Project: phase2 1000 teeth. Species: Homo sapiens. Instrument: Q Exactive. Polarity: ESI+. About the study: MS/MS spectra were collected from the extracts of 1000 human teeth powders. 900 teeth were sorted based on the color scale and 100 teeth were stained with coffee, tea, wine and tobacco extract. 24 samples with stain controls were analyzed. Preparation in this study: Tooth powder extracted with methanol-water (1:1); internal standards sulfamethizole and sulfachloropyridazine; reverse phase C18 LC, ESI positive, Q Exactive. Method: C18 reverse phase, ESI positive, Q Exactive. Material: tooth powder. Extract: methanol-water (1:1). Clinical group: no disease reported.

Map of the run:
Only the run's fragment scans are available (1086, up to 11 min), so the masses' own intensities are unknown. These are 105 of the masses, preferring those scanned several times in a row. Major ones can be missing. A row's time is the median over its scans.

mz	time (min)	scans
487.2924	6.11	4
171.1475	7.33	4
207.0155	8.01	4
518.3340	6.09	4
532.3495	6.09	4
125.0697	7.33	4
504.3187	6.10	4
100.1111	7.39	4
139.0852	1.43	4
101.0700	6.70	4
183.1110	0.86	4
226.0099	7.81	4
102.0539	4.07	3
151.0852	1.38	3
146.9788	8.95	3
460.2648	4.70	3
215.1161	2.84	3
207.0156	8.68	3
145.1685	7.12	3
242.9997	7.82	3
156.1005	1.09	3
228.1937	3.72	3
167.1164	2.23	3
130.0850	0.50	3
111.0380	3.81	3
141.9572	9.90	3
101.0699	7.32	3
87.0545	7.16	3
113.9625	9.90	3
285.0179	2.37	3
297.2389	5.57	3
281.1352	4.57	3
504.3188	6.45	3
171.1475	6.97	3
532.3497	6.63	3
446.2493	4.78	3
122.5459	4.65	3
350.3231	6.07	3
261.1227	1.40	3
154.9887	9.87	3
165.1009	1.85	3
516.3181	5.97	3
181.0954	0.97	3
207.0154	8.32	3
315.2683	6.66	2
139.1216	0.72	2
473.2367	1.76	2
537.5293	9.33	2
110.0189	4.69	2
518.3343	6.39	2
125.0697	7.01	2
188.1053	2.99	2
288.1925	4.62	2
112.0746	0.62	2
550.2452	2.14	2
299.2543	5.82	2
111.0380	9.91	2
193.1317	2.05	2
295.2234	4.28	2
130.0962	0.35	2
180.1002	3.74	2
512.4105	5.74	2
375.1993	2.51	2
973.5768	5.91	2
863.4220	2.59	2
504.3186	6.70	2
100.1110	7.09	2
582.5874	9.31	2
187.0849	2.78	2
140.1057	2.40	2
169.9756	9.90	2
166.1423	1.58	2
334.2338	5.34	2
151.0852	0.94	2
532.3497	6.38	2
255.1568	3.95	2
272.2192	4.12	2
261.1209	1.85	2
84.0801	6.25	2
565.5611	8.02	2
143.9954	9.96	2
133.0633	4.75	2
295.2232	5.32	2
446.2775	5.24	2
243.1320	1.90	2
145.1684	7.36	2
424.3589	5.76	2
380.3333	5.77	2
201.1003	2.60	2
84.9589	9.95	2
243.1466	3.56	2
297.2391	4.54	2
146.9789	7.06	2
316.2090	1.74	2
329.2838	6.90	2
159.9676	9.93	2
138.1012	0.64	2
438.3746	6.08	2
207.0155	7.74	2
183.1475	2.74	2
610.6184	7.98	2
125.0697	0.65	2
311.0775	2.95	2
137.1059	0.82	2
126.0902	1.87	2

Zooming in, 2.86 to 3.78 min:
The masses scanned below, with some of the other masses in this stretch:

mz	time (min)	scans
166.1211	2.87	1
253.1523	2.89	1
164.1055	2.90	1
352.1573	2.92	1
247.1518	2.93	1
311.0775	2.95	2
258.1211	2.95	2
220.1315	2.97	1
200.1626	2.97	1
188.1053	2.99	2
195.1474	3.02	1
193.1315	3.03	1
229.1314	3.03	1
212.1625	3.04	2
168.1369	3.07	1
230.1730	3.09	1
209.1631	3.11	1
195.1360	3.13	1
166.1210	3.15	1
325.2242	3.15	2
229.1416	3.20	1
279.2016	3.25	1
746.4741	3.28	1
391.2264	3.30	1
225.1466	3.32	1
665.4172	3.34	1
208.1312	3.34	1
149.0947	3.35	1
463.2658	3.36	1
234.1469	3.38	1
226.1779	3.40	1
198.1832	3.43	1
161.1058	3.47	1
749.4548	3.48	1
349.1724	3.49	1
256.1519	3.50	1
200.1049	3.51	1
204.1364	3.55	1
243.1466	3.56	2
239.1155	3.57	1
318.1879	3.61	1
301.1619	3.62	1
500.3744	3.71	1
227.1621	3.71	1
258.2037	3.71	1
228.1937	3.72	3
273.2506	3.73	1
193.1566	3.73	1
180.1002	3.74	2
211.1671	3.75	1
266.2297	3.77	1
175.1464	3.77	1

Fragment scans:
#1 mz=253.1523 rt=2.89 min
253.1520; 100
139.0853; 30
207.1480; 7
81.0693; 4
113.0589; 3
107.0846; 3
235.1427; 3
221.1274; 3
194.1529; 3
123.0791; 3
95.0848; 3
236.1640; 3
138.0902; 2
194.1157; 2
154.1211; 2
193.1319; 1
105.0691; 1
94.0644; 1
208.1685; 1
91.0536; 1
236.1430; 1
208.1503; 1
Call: Ion formula C13H21N2O3+; adduct and structure open.
Peak formulas, by exact mass: 81.0693 C6H9+ (loss of C7H12N2O3) | 91.0536 C7H7+ (loss of C6H14N2O3) | 94.0644 C6H8N+ (loss of C7H13NO3) | 95.0848 C7H11+ (loss of C6H10N2O3) | 105.0691 C8H9+ (loss of C5H12N2O3) | 107.0846 C8H11+ (loss of C5H10N2O3) | 113.0589 C6H9O2+ (loss of C7H12N2O) | 123.0791 C8H11O+ (loss of C5H10N2O2) | 138.0902 C8H12NO+ (loss of C5H9NO2) | 139.0853 C7H11N2O+ (loss of C6H10O2) | 154.1211 C9H16NO+ (loss of C4H5NO2) | 193.1319 C11H17N2O+ (loss of C2H4O2) | 194.1157 C11H16NO2+ (loss of C2H5NO) | 194.1529 C12H20NO+ (loss of CHNO2) | 207.1480 C12H19N2O+ (loss of CH2O2) | 221.1274 C12H17N2O2+ (loss of CH4O) | 235.1427 C13H19N2O2+ (loss of H2O) | 253.1520 precursor

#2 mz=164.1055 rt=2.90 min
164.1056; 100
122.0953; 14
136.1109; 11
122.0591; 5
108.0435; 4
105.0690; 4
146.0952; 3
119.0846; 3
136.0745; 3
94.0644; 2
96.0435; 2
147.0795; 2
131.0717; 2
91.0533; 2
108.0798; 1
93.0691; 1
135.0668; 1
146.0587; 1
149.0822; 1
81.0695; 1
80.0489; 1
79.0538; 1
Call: Likely formula C10H13NO ([M+H]+, ion C10H14NO+).
Peak formulas, by exact mass: 79.0538 C6H7+ (loss of C4H7NO) | 80.0489 C5H6N+ (loss of C5H8O) | 81.0695 C6H9+ (loss of C4H5NO) | 91.0533 C7H7+ (loss of C3H7NO) | 93.0691 C7H9+ (loss of C3H5NO) | 94.0644 C6H8N+ (loss of C4H6O) | 96.0435 C5H6NO+ (loss of C5H8) | 105.0690 C8H9+ (loss of C2H5NO) | 108.0435 C6H6NO+ (loss of C4H8) | 108.0798 C7H10N+ (loss of C3H4O) | 119.0846 C9H11+ (loss of CH3NO) | 122.0591 C7H8NO+ (loss of C3H6) | 122.0953 C8H12N+ (loss of C2H2O) | 131.0717 C9H9N+• | 136.0745 C8H10NO+ (loss of C2H4) | 136.1109 C9H14N+ (loss of CO) | 146.0952 C10H12N+ (loss of H2O) | 147.0795 C10H11O+ (loss of NH3) | 164.1056 precursor

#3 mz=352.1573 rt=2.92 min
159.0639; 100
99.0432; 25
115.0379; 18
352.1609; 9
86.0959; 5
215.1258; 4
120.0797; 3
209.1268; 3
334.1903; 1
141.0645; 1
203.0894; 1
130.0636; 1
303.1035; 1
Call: Likely formula C14H22O9 ([M+NH4]+, ion C14H26NO9+).
Peak formulas, by exact mass: 99.0432 C5H7O2+ | 115.0379 C5H7O3+ | 159.0639 C7H11O4+ (loss of C7H15NO5) | 352.1609 precursor
Ranked candidates for C14H22O9 [M+NH4]+: COC(=O)CCC(=O)OCCOCCOC(=O)CCC(=O)OC (in silico): 0.20 | CC(=O)OC(C)C(=O)OCCOCCOC(=O)C(C)OC(C)=O: 0.07 | other: 0.73

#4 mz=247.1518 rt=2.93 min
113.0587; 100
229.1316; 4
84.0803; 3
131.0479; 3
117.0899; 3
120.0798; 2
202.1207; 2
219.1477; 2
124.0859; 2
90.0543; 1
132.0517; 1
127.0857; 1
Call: Likely formula C12H22O5 ([M+H]+, ion C12H23O5+).
Peak formulas, by exact mass: 113.0587 C6H9O2+ (loss of C6H14O3)
Ranked candidates for C12H22O5 [M+H]+: 2-[2-(2-ethoxyethoxy)ethoxy]ethyl 2-methylprop-2-enoate, C=C(C)C(=O)OCCOCCOCCOCC: 0.10 | 2-[2-(2-ethoxyethoxy)ethoxy]ethyl cyclopropanecarboxylate, CCOCCOCCOCCOC(=O)C1CC1: 0.03 | other: 0.87

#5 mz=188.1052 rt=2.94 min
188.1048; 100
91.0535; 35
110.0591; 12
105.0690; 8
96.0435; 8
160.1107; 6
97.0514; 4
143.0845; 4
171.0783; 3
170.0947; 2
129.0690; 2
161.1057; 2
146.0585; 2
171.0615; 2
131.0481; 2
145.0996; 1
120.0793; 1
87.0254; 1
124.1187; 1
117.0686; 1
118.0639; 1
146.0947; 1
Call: Ion formula C12H14NO+; adduct and structure open.
Peak formulas, by exact mass: 91.0535 C7H7+ (loss of C5H7NO) | 96.0435 C5H6NO+ (loss of C7H8) | 105.0690 C8H9+ (loss of C4H5NO) | 110.0591 C6H8NO+ (loss of C6H6) | 129.0690 C10H9+ (loss of C2H5NO) | 131.0481 C9H7O+ (loss of C3H7N) | 143.0845 C11H11+ (loss of CH3NO) | 146.0585 C9H8NO+ (loss of C3H6) | 160.1107 C11H14N+ (loss of CO) | 170.0947 C12H12N+ (loss of H2O) | 171.0783 C12H11O+ (loss of NH3) | 188.1048 precursor

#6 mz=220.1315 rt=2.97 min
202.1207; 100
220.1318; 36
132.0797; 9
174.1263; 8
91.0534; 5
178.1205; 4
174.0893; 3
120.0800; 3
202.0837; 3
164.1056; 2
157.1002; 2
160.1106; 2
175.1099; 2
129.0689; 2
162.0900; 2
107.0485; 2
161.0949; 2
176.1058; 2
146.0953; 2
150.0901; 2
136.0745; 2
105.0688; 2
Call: Likely formula C13H17NO2 ([M+H]+, ion C13H18NO2+).
Peak formulas, by exact mass: 91.0534 C7H7+ (loss of C6H11NO2) | 132.0797 C9H10N+ (loss of C4H8O2) | 174.1263 C12H16N+ (loss of CH2O2) | 202.1207 C13H16NO+ (loss of H2O) | 220.1318 precursor

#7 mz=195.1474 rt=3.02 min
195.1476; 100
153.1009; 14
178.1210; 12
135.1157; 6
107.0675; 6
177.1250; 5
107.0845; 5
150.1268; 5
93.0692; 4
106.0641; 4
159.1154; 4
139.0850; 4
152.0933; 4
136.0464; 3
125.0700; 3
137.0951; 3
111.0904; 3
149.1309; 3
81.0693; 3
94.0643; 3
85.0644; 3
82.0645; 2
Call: Ion formula C11H19N2O+; adduct and structure open.
Peak formulas, by exact mass: 81.0693 C6H9+ (loss of C5H10N2O) | 82.0645 C5H8N+ (loss of C6H11NO) | 85.0644 C5H9O+ (loss of C6H10N2) | 93.0692 C7H9+ (loss of C4H10N2O) | 94.0643 C6H8N+ (loss of C5H11NO) | 106.0641 C7H8N+ (loss of C4H11NO) | 107.0845 C8H11+ (loss of C3H8N2O) | 111.0904 C6H11N2+ (loss of C5H8O) | 125.0700 C6H9N2O+ (loss of C5H10) | 135.1157 C10H15+ (loss of CH4N2O) | 137.0951 C9H13O+ (loss of C2H6N2) | 139.0850 C7H11N2O+ (loss of C4H8) | 150.1268 C10H16N+ (loss of CH3NO) | 152.0933 C8H12N2O+• | 153.1009 C8H13N2O+ (loss of C3H6) | 178.1210 C11H16NO+ (loss of NH3) | 195.1476 precursor

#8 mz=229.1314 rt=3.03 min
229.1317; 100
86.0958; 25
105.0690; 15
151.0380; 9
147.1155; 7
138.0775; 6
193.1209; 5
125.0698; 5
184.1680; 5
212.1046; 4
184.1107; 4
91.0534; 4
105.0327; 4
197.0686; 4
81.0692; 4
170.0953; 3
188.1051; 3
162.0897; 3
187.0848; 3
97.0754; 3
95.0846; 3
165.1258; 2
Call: Ion formula C14H17N2O+; adduct and structure open.
Peak formulas, by exact mass: 81.0692 C6H9+ (loss of C8H8N2O) | 86.0958 C5H12N+ (loss of C9H5NO) | 91.0534 C7H7+ (loss of C7H10N2O) | 95.0846 C7H11+ (loss of C7H6N2O) | 97.0754 C5H9N2+ (loss of C9H8O) | 105.0327 C7H5O+ (loss of C7H12N2) | 105.0690 C8H9+ (loss of C6H8N2O) | 125.0698 C6H9N2O+ (loss of C8H8) | 138.0775 C7H10N2O+• | 147.1155 C11H15+ (loss of C3H2N2O) | 162.0897 C10H12NO+ (loss of C4H5N) | 170.0953 C12H12N+ (loss of C2H5NO) | 184.1107 C13H14N+ (loss of CH3NO) | 187.0848 C11H11N2O+ (loss of C3H6) | 188.1051 C12H14NO+ (loss of C2H3N) | 212.1046 C14H14NO+ (loss of NH3) | 229.1317 precursor

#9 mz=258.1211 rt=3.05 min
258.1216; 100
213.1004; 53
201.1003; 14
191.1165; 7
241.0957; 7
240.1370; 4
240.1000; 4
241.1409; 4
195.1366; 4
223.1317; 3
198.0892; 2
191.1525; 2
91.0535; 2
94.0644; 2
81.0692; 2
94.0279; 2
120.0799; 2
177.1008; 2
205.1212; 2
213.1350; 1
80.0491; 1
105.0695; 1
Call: Ion formula C14H16N3O2+; adduct and structure open.
Peak formulas, by exact mass: 191.1165 C11H15N2O+ (loss of C3HNO) | 201.1003 C12H13N2O+ (loss of C2H3NO) | 213.1004 C13H13N2O+ (loss of CH3NO) | 241.0957 C14H13N2O2+ (loss of NH3) | 258.1216 precursor

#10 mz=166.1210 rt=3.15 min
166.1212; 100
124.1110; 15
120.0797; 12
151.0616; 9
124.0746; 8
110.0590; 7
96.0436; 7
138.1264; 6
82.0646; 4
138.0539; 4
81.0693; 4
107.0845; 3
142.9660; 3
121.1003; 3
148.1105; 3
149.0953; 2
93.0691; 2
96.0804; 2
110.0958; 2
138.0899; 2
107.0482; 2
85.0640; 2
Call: Ion formula C10H16NO+; adduct and structure open.
Peak formulas, by exact mass: 81.0693 C6H9+ (loss of C4H7NO) | 82.0646 C5H8N+ (loss of C5H8O) | 85.0640 C5H9O+ (loss of C5H7N) | 93.0691 C7H9+ (loss of C3H7NO) | 96.0436 C5H6NO+ (loss of C5H10) | 96.0804 C6H10N+ (loss of C4H6O) | 107.0482 C7H7O+ (loss of C3H9N) | 107.0845 C8H11+ (loss of C2H5NO) | 110.0590 C6H8NO+ (loss of C4H8) | 110.0958 C7H12N+ (loss of C3H4O) | 120.0797 C8H10N+ (loss of C2H6O) | 121.1003 C9H13+ (loss of CH3NO) | 124.0746 C7H10NO+ (loss of C3H6) | 124.1110 C8H14N+ (loss of C2H2O) | 138.0899 C8H12NO+ (loss of C2H4) | 138.1264 C9H16N+ (loss of CO) | 148.1105 C10H14N+ (loss of H2O) | 149.0953 C10H13O+ (loss of NH3) | 166.1212 precursor

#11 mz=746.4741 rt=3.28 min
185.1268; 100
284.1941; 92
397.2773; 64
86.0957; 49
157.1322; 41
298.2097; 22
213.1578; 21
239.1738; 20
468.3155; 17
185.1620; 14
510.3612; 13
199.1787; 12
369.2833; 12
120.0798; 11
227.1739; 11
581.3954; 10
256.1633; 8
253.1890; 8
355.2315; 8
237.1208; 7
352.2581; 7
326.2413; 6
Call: Likely formula C38H63N7O8 ([M+H]+, ion C38H64N7O8+).
Peak formulas, by exact mass: 86.0957 C5H12N+ | 120.0798 C8H10N+ | 157.1322 C8H17N2O+ | 185.1268 C9H17N2O2+ | 199.1787 C11H23N2O+ | 213.1578 C11H21N2O2+ | 227.1739 C12H23N2O2+ | 237.1208 C12H17N2O3+ | 239.1738 C13H23N2O2+ | 253.1890 C14H25N2O2+ | 256.1633 C12H22N3O3+ | 284.1941 C14H26N3O3+ | 298.2097 C15H28N3O3+ | 326.2413 C17H32N3O3+ | 355.2315 C17H31N4O4+ | 369.2833 C19H37N4O3+ | 510.3612 C26H48N5O5+ | 581.3954 C29H53N6O6+ (loss of C9H11NO2)

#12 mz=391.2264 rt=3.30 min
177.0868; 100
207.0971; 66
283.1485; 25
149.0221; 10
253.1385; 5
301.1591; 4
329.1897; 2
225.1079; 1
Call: Neutral formula C15H30N6O6 ([M+H]+); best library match Hexa(methoxymethyl)melamine, SMILES COCN(COC)c1nc(N(COC)COC)nc(N(COC)COC)n1.
Peak formulas, by exact mass: 177.0868 C7H9N6+ | 207.0971 C8H11N6O+ | 301.1591 C11H21N6O4+ (loss of C4H10O2) | 329.1897 C13H25N6O4+ (loss of C2H6O2)

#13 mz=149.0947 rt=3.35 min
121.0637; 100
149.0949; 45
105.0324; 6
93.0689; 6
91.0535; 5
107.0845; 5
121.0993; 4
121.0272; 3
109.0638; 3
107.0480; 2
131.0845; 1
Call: Ion formula C10H13O+; adduct and structure open.
Peak formulas, by exact mass: 91.0535 C7H7+ (loss of C3H6O) | 93.0689 C7H9+ (loss of C3H4O) | 105.0324 C7H5O+ (loss of C3H8) | 107.0845 C8H11+ (loss of C2H2O) | 121.0637 C8H9O+ (loss of C2H4) | 149.0949 precursor

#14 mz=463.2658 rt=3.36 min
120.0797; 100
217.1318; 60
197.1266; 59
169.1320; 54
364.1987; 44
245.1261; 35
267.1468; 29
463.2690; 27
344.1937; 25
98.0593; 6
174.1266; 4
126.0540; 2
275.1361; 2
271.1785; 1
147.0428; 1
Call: Ion formula C27H35N4O3+; adduct and structure open. Likely class: Carboxylic acids and derivatives.
Peak formulas, by exact mass: 98.0593 C5H8NO+ | 120.0797 C8H10N+ | 169.1320 C9H17N2O+ | 197.1266 C10H17N2O2+ | 217.1318 C13H17N2O+ | 245.1261 C14H17N2O2+ | 267.1468 C17H19N2O+ (loss of C10H16N2O2) | 344.1937 C19H26N3O3+ (loss of C8H9N) | 364.1987 C22H26N3O2+ (loss of C5H9NO) | 463.2690 precursor
Ranked candidates for C27H34N4O3 [M+H]+: CC(C)C(N)C(=O)N1CCCC1C(=O)NC(Cc1ccccc1)C(=O)N1CCc2ccccc21 (in silico): 0.15 | other: 0.85

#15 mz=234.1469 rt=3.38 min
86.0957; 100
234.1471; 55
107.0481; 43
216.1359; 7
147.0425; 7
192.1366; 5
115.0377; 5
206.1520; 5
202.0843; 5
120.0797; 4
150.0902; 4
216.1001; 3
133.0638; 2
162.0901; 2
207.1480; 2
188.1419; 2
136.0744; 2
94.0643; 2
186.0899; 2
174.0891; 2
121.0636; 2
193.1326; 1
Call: Ion formula C14H20NO2+; adduct and structure open.
Peak formulas, by exact mass: 86.0957 C5H12N+ (loss of C9H8O2) | 107.0481 C7H7O+ (loss of C7H13NO) | 147.0425 C9H7O2+ (loss of C5H13N) | 192.1366 C12H18NO+ (loss of C2H2O) | 206.1520 C13H20NO+ (loss of CO) | 216.1359 C14H18NO+ (loss of H2O) | 234.1471 precursor

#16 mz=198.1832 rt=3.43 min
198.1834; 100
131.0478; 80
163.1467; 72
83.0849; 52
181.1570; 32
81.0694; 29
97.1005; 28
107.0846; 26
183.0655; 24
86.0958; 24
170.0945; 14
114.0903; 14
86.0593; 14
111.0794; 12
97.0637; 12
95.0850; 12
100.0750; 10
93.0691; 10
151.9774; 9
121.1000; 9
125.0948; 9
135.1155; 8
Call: Ion formula C12H24NO+; adduct and structure open.
Peak formulas, by exact mass: 81.0694 C6H9+ (loss of C6H15NO) | 83.0849 C6H11+ (loss of C6H13NO) | 86.0593 C4H8NO+ (loss of C8H16) | 86.0958 C5H12N+ (loss of C7H12O) | 93.0691 C7H9+ | 95.0850 C7H11+ (loss of C5H13NO) | 97.0637 C6H9O+ (loss of C6H15N) | 97.1005 C7H13+ (loss of C5H11NO) | 100.0750 C5H10NO+ (loss of C7H14) | 107.0846 C8H11+ | 111.0794 C7H11O+ (loss of C5H13N) | 114.0903 C6H12NO+ (loss of C6H12) | 121.1000 C9H13+ | 125.0948 C8H13O+ (loss of C4H11N) | 135.1155 C10H15+ | 163.1467 C12H19+ (loss of H2O + NH3) | 181.1570 C12H21O+ (loss of NH3) | 198.1834 precursor

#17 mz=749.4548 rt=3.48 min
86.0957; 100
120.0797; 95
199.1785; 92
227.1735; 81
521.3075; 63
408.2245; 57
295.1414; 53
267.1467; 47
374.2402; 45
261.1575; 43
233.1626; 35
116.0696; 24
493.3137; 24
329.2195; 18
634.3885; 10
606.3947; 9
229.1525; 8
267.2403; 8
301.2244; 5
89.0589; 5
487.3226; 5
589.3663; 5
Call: Fragments with one fitting formula: 120.0797 C8H10N+, 116.0696 C5H10NO2+, 89.0589 C4H9O2+, 86.0957 C5H12N+. Commonly read as 120.0797 (phenylalanine immonium), 86.0957 (leucine or isoleucine immonium), though other structures fit. Formula: undetermined. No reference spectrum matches.

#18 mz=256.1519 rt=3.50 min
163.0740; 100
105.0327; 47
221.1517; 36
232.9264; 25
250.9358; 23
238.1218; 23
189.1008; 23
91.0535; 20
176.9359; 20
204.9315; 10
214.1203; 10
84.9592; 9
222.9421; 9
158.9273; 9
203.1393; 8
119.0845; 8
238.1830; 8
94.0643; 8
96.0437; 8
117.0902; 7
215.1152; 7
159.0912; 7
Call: Fragments with one fitting formula: 119.0845 C9H11+, 117.0902 C6H13O2+, 96.0437 C5H6NO+, 94.0643 C6H8N+, 91.0535 C7H7+. Commonly read as 91.0535 (benzyl or tropylium), though other structures fit. Formula: undetermined. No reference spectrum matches.

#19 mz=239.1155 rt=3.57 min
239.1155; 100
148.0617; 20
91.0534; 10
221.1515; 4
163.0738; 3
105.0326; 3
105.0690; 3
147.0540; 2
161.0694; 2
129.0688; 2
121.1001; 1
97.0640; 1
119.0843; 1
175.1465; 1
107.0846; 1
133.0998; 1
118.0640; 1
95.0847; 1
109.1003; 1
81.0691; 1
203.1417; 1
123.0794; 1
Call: Likely formula C15H14N2O ([M+H]+, ion C15H15N2O+).
Peak formulas, by exact mass: 81.0691 C6H9+ (loss of C9H6N2O) | 91.0534 C7H7+ (loss of C8H8N2O) | 95.0847 C7H11+ (loss of C8H4N2O) | 97.0640 C6H9O+ (loss of C9H6N2) | 105.0326 C7H5O+ (loss of C8H10N2) | 105.0690 C8H9+ (loss of C7H6N2O) | 107.0846 C8H11+ (loss of C7H4N2O) | 118.0640 C8H8N+ (loss of C7H7NO) | 119.0843 C9H11+ (loss of C6H4N2O) | 123.0794 C8H11O+ (loss of C7H4N2) | 129.0688 C10H9+ (loss of C5H6N2O) | 147.0540 C8H7N2O+ (loss of C7H8) | 148.0617 C8H8N2O+• | 161.0694 C9H9N2O+ (loss of C6H6) | 239.1155 precursor

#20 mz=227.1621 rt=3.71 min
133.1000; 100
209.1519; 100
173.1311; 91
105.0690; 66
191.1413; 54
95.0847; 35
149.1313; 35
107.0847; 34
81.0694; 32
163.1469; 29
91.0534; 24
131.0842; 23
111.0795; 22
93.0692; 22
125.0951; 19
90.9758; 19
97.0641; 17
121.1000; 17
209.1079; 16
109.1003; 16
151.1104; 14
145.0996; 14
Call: Likely formula C13H22O3 ([M+H]+, ion C13H23O3+).
Peak formulas, by exact mass: 81.0694 C6H9+ (loss of C7H14O3) | 91.0534 C7H7+ | 93.0692 C7H9+ (loss of C6H14O3) | 95.0847 C7H11+ (loss of C6H12O3) | 97.0641 C6H9O+ (loss of C7H14O2) | 105.0690 C8H9+ | 107.0847 C8H11+ (loss of C5H12O3) | 109.1003 C8H13+ (loss of C5H10O3) | 111.0795 C7H11O+ (loss of C6H12O2) | 121.1000 C9H13+ (loss of C4H10O3) | 125.0951 C8H13O+ (loss of C5H10O2) | 131.0842 C10H11+ | 133.1000 C10H13+ | 145.0996 C11H13+ | 149.1313 C11H17+ (loss of C2H6O3) | 151.1104 C10H15O+ (loss of C3H8O2) | 163.1469 C12H19+ (loss of CH2O2 + H2O) | 173.1311 C13H17+ (loss of 3 H2O) | 191.1413 C13H19O+ (loss of 2 H2O) | 209.1519 C13H21O2+ (loss of H2O)
Ranked candidates for C13H22O3 [M+H]+: tridecane-2,7,12-trione, CC(=O)CCCCC(=O)CCCCC(C)=O: 0.21 | other: 0.79

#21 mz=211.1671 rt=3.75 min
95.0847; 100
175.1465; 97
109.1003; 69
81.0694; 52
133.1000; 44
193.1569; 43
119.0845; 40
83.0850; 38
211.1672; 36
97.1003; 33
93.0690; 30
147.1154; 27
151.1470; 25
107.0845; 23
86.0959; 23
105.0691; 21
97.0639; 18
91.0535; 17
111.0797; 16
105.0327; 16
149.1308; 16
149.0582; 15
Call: Mass differences fit H2O to 193.1569, 2 H2O to 175.1465, C2H4O2 to 151.1470. Fragments with one fitting formula: 151.1470 C11H19+, 149.1308 C11H17+, 111.0797 C7H11O+, 109.1003 C8H13+, 107.0845 C8H11+, 97.1003 C7H13+, 97.0639 C6H9O+, 95.0847 C7H11+, 93.0690 C7H9+, 83.0850 C6H11+, 81.0694 C6H9+. Formula: undetermined. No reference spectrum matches.

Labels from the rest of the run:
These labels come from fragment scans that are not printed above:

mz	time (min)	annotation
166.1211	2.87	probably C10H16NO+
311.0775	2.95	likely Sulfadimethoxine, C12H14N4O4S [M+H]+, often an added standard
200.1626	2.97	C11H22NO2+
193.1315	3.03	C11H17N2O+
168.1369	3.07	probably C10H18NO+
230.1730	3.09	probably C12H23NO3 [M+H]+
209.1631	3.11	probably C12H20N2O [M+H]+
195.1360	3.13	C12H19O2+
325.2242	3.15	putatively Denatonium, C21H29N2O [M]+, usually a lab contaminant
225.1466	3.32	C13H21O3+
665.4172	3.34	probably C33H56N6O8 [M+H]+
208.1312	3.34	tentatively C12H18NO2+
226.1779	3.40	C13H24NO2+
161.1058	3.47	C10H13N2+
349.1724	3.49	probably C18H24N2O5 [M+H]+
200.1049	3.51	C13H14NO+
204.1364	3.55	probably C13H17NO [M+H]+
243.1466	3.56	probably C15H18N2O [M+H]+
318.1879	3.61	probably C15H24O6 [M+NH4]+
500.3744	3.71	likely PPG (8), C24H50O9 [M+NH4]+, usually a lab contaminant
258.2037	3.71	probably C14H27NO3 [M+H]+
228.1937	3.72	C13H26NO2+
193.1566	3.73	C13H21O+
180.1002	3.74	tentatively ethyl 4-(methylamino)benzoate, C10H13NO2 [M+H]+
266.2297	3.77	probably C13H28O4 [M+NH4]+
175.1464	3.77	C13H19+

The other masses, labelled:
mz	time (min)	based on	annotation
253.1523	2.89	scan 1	C13H21N2O3+
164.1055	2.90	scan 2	probably C10H13NO [M+H]+
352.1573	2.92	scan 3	probably C14H22O9 [M+NH4]+
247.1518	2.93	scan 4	probably C12H22O5 [M+H]+
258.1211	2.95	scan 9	C14H16N3O2+
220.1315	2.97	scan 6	probably C13H17NO2 [M+H]+
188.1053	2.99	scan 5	C12H14NO+
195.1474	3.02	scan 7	C11H19N2O+
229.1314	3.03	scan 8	C14H17N2O+
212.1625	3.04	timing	probably [M+H-H2O]+ of the molecule that gives 230.1730 (C12H23NO3)
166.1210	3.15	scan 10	C10H16NO+
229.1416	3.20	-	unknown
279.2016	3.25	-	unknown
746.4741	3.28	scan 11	probably C38H63N7O8 [M+H]+
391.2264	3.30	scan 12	putatively Hexa(methoxymethyl)melamine, C15H30N6O6 [M+H]+, usually a lab contaminant
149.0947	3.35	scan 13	C10H13O+
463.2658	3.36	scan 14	C27H35N4O3+
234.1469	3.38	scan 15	C14H20NO2+
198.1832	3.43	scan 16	C12H24NO+
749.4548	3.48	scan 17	unknown
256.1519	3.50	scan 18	unknown
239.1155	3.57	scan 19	probably C15H14N2O [M+H]+
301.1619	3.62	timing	probably [M+H]+ of the molecule that gives 318.1879 (C15H24O6)
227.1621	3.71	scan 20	probably C13H22O3 [M+H]+
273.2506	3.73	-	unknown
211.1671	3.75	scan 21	unknown

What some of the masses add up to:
- At 3.09 min, 2 masses probably come from one molecule, C12H23NO3: 230.1730 [M+H]+ and 212.1625 [M+H-H2O]+.
- At 3.61 min, 2 masses probably come from one molecule, C15H24O6: 318.1879 [M+NH4]+ and 301.1619 [M+H]+.